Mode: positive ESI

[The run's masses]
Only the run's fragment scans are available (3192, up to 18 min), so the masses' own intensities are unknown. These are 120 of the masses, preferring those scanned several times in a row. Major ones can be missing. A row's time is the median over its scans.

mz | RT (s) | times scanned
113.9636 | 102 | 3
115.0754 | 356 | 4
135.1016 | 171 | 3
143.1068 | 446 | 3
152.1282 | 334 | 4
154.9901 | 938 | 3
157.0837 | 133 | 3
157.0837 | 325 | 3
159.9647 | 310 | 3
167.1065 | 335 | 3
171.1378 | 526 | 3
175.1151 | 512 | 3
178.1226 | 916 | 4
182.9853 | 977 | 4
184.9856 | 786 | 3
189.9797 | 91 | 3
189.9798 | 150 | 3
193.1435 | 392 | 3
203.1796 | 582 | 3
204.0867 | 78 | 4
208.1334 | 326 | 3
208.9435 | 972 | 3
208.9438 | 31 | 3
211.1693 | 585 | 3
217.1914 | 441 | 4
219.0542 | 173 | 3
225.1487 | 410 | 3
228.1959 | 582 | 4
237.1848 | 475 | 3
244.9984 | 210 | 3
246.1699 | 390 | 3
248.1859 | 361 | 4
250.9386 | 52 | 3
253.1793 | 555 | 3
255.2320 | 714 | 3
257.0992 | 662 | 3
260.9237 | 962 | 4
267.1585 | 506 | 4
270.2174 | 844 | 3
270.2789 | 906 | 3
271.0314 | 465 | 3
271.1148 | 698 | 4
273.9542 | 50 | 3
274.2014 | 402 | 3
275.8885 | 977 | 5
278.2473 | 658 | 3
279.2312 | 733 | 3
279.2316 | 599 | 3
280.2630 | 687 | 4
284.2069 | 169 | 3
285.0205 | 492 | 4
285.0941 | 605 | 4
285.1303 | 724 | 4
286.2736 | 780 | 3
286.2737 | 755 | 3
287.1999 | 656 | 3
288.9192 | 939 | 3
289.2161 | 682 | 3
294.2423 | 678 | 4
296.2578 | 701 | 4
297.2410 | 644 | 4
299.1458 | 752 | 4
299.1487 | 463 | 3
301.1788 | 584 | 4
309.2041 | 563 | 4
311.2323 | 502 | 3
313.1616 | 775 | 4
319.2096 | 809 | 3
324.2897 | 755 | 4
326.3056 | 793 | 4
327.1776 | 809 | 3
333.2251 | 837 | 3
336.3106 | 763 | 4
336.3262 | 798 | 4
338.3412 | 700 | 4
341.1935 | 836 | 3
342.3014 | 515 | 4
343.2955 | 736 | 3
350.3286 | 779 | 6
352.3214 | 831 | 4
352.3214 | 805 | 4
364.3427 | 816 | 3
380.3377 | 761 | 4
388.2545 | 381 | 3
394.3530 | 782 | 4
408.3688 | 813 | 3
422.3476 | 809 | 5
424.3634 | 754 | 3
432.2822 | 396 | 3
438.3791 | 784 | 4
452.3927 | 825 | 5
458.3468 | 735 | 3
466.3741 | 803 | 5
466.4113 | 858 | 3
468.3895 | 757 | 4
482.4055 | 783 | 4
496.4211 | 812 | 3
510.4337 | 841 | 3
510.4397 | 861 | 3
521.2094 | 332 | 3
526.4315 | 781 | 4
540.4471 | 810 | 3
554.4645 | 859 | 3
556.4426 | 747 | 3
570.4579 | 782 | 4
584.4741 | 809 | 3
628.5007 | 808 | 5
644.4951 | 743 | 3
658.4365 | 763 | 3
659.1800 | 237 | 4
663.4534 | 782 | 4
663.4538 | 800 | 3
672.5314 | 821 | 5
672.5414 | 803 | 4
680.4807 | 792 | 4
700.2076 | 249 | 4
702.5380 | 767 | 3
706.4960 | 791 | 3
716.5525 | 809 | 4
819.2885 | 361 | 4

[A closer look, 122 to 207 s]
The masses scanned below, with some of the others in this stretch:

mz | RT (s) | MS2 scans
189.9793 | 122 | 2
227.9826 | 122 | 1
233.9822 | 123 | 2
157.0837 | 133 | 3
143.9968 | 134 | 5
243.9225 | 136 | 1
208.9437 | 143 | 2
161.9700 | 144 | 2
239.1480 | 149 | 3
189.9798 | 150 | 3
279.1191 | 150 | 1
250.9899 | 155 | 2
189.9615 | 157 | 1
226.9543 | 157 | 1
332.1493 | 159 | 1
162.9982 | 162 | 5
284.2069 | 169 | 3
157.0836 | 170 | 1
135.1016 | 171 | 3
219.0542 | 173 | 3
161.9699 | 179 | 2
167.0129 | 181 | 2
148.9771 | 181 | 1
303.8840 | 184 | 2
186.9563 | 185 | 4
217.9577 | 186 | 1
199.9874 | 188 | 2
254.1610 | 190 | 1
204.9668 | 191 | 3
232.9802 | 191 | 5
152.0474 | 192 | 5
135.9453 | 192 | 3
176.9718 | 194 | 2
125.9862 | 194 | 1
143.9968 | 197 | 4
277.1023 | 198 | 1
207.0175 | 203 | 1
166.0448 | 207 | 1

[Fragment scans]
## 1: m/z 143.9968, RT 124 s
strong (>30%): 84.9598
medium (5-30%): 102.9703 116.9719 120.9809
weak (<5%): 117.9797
Likely inorganic or metal-containing ion.

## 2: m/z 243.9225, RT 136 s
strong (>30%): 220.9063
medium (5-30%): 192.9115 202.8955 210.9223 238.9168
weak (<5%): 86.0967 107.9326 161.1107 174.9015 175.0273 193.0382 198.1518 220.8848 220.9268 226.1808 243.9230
Likely inorganic or metal-containing ion.

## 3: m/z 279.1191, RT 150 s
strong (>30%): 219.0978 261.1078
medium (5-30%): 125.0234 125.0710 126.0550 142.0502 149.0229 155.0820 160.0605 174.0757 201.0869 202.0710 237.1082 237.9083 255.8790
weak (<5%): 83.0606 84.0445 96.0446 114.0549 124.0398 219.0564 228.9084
Best ion formula, uncertain: C10H19N2O7+.
Peak assignments: m/z 83.0606 C4H7N2+; m/z 84.0445 C4H6NO+; m/z 96.0446 C5H6NO+; m/z 124.0398 C6H6NO2+; m/z 125.0234 C6H5O3+; m/z 125.0710 C6H9N2O+; m/z 126.0550 C6H8NO2+; m/z 142.0502 C6H8NO3+; m/z 149.0229 C8H5O3+; m/z 155.0820 C7H11N2O2+; m/z 160.0605 C6H10NO4+; m/z 174.0757 C7H12NO4+; m/z 201.0869 C8H13N2O4+ (loss of C2H6O3); m/z 202.0710 C8H12NO5+ (loss of C2H7NO2); m/z 219.0978 C8H15N2O5+ (loss of C2H4O2); m/z 237.1082 C8H17N2O6+ (loss of C2H2O); m/z 261.1078 C10H17N2O6+ (loss of H2O)

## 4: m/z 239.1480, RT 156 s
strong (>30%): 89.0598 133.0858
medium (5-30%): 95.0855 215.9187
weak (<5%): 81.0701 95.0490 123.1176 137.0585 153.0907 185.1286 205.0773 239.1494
The ion is C10H23O6+. Possibly formed in the source.
Peak assignments: m/z 81.0701 C6H9+; m/z 89.0598 C4H9O2+; m/z 95.0855 C7H11+; m/z 133.0858 C6H13O3+; m/z 239.1494 precursor

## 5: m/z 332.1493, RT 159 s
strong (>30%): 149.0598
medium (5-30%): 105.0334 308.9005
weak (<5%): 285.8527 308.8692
The ion is C18H22NO5+.
Peak assignments: m/z 105.0334 C7H5O+; m/z 149.0598 C9H9O2+

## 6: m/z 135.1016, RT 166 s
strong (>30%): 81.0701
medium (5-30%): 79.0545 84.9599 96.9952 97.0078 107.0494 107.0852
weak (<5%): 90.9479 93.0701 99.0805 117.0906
C6H15O3+; most likely C6H14O3 as [M+H]+. No structure assigned.
Candidates for C6H14O3 [M+H]+, with the chance of each: 1,2,6-Hexanetriol, OCCCCC(O)CO: 0.35; 3-methylpentane-1,2,4-triol, CC(O)C(C)C(O)CO: 0.05; hexane-1,2,4-triol, CCC(O)CC(O)CO: 0.05; Trimethylolpropane, CCC(CO)(CO)CO: 0.05; other: 0.50
Peak assignments: m/z 81.0701 C6H9+ (loss of 3 H2O)

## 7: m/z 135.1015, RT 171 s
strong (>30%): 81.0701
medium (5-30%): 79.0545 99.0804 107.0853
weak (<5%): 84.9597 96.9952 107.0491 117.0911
C6H15O3+; most likely C6H14O3 as [M+H]+. No structure assigned.
Candidates for C6H14O3 [M+H]+, with the chance of each: 1,2,6-Hexanetriol, OCCCCC(O)CO: 0.35; 3-methylpentane-1,2,4-triol, CC(O)C(C)C(O)CO: 0.05; hexane-1,2,4-triol, CCC(O)CC(O)CO: 0.05; Trimethylolpropane, CCC(CO)(CO)CO: 0.05; other: 0.50
Peak assignments: m/z 81.0701 C6H9+ (loss of 3 H2O); m/z 99.0804 C6H11O+ (loss of 2 H2O); m/z 117.0911 C6H13O2+ (loss of H2O)

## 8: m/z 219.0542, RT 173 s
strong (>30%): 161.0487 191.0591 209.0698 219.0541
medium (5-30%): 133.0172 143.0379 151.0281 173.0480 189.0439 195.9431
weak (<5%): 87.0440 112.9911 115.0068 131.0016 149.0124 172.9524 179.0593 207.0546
Likely calcium adduct ion: CaC7H15O5+.

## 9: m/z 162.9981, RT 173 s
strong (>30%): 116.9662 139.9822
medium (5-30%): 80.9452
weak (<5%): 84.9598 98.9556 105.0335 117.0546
Likely inorganic or metal-containing ion.

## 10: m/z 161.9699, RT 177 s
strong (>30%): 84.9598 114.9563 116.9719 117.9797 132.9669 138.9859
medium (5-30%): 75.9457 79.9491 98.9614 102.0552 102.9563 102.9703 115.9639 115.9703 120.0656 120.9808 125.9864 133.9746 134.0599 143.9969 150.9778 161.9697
Likely inorganic or metal-containing ion.

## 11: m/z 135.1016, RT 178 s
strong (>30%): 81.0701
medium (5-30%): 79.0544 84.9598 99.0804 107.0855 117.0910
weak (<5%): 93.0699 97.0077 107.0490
C6H15O3+; most likely C6H14O3 as [M+H]+. No structure assigned.
Candidates for C6H14O3 [M+H]+, with the chance of each: 1,2,6-Hexanetriol, OCCCCC(O)CO: 0.35; 3-methylpentane-1,2,4-triol, CC(O)C(C)C(O)CO: 0.05; hexane-1,2,4-triol, CCC(O)CC(O)CO: 0.05; Trimethylolpropane, CCC(CO)(CO)CO: 0.05; other: 0.50
Peak assignments: m/z 81.0701 C6H9+ (loss of 3 H2O); m/z 99.0804 C6H11O+ (loss of 2 H2O); m/z 117.0910 C6H13O2+ (loss of H2O)

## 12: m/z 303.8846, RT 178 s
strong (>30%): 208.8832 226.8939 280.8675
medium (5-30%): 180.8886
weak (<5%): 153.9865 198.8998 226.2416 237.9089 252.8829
Likely inorganic or metal-containing ion.

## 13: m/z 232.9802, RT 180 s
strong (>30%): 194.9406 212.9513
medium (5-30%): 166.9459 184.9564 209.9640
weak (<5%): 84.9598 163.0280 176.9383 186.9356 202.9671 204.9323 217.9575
Likely inorganic or metal-containing ion.

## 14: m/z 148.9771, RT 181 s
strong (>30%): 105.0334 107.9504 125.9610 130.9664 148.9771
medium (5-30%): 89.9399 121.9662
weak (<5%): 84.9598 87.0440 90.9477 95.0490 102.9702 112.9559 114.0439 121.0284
Likely inorganic or metal-containing ion.

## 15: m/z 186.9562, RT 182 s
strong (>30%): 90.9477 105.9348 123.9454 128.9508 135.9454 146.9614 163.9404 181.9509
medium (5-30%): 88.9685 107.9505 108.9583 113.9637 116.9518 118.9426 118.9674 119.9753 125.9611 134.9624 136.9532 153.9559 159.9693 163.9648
Likely inorganic or metal-containing ion.

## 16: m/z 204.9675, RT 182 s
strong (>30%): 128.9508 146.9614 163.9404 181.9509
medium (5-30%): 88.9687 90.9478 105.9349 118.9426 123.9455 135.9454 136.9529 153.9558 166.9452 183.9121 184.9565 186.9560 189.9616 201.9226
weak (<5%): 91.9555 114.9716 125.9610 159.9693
Likely inorganic or metal-containing ion.

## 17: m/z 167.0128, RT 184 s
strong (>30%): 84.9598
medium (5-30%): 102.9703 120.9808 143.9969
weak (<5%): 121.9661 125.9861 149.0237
Likely inorganic or metal-containing ion.

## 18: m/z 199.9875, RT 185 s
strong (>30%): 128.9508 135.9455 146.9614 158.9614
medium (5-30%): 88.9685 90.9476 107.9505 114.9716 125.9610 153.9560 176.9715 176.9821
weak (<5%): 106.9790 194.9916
Likely inorganic or metal-containing ion.

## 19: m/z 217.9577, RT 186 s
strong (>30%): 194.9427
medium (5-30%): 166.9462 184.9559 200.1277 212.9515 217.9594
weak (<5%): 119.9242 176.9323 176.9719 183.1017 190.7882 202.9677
Likely inorganic or metal-containing ion.

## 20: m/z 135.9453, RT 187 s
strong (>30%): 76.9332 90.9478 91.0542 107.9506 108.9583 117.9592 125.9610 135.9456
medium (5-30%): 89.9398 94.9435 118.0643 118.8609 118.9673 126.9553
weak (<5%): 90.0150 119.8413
Likely inorganic or metal-containing ion.

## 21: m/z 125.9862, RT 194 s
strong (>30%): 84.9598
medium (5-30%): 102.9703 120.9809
Likely calcium adduct ion: CaC3H4NO2+.

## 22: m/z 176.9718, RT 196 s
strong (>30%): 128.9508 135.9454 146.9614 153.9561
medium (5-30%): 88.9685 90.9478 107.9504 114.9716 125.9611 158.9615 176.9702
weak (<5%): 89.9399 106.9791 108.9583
Likely inorganic or metal-containing ion.

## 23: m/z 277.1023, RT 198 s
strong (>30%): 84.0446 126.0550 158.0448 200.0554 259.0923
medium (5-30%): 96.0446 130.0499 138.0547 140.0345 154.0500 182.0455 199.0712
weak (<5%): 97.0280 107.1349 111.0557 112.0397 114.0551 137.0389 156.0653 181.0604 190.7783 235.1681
[M+H]+ of C10H16N2O7; a weak lead is 4,5-diacetamido-3,6-dihydroxyoxane-2-carboxylic acid, CC(=O)NC1C(O)OC(C(=O)O)C(O)C1NC(C)=O or something close to it.
Candidates for C10H16N2O7 [M+H]+, with the chance of each: 4,5-diacetamido-3,6-dihydroxyoxane-2-carboxylic acid, CC(=O)NC1C(O)OC(C(=O)O)C(O)C1NC(C)=O: 0.39; 4,5-diacetamido-2,3-dihydroxy-6-oxohexanoic acid, CC(=O)NC(C=O)C(NC(C)=O)C(O)C(O)C(=O)O: 0.09; other: 0.52
Peak assignments: m/z 84.0446 C4H6NO+; m/z 96.0446 C5H6NO+; m/z 112.0397 C5H6NO2+; m/z 126.0550 C6H8NO2+; m/z 130.0499 C5H8NO3+; m/z 138.0547 C7H8NO2+; m/z 140.0345 C6H6NO3+; m/z 154.0500 C7H8NO3+; m/z 156.0653 C7H10NO3+; m/z 158.0448 C6H8NO4+; m/z 181.0604 C8H9N2O3+; m/z 182.0455 C8H8NO4+; m/z 199.0712 C8H11N2O4+ (loss of C2H6O3); m/z 200.0554 C8H10NO5+ (loss of C2H7NO2); m/z 259.0923 C10H15N2O6+ (loss of H2O)

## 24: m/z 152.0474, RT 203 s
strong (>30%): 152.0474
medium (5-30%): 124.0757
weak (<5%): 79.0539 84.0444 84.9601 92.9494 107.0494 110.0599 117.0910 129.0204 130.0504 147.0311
By mass alone: 107.0494 C7H7O+, 84.0444 C4H6NO+. No formula scored well. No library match.

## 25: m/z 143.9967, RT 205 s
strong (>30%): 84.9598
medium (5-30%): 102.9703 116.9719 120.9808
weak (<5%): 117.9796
Likely inorganic or metal-containing ion.

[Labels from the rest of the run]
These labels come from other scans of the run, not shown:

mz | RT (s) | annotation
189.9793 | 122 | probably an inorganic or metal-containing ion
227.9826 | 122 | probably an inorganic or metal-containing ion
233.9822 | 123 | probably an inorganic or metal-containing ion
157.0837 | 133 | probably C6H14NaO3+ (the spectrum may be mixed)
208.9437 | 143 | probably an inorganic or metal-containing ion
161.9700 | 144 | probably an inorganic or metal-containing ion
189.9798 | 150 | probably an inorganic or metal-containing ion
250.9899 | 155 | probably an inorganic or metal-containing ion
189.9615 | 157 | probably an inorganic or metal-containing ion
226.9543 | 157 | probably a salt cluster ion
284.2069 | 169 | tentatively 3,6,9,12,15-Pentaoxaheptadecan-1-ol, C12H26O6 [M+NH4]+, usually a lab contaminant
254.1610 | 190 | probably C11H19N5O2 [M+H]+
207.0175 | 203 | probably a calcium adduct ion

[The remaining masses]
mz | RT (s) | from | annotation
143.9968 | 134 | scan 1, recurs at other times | probably an inorganic or metal-containing ion (perhaps background, or a peak's tail)
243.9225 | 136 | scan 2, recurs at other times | probably an inorganic or metal-containing ion (perhaps background, or a peak's tail)
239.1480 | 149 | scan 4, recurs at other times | C10H23O6+ (perhaps background, or a peak's tail)
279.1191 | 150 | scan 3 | tentatively C10H19N2O7+
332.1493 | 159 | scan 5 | C18H22NO5+
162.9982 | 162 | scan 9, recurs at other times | probably an inorganic or metal-containing ion (perhaps background, or a peak's tail)
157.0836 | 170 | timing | probably [M+Na]+ of the molecule that gives 135.1016 (C6H14O3)
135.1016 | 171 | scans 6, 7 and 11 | probably C6H14O3 [M+H]+
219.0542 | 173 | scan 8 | probably a calcium adduct ion
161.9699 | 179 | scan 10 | probably an inorganic or metal-containing ion
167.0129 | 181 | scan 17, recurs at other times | probably an inorganic or metal-containing ion (perhaps background, or a peak's tail)
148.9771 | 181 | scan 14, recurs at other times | probably an inorganic or metal-containing ion (perhaps background, or a peak's tail)
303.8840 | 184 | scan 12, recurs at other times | probably an inorganic or metal-containing ion (perhaps background, or a peak's tail)
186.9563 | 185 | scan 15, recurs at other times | probably an inorganic or metal-containing ion (perhaps background, or a peak's tail)
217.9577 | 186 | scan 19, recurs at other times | probably an inorganic or metal-containing ion (perhaps background, or a peak's tail)
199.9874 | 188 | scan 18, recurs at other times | probably an inorganic or metal-containing ion (perhaps background, or a peak's tail)
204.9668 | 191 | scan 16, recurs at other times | probably an inorganic or metal-containing ion (perhaps background, or a peak's tail)
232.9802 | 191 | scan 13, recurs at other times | probably an inorganic or metal-containing ion (perhaps background, or a peak's tail)
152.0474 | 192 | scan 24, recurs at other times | unknown (perhaps background, or a peak's tail)
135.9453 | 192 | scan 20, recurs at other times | probably an inorganic or metal-containing ion (perhaps background, or a peak's tail)
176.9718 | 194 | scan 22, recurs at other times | probably an inorganic or metal-containing ion (perhaps background, or a peak's tail)
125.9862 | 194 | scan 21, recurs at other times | probably a calcium adduct ion (perhaps background, or a peak's tail)
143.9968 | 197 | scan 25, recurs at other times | probably an inorganic or metal-containing ion (perhaps background, or a peak's tail)
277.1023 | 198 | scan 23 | tentatively 4,5-diacetamido-3,6-dihydroxyoxane-2-carboxylic acid or an isomer, C10H16N2O7 [M+H]+
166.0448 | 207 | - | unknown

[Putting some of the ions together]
- At 171 s, 2 masses probably come from one molecule, C6H14O3: 135.1016 [M+H]+ and 157.0836 [M+Na]+.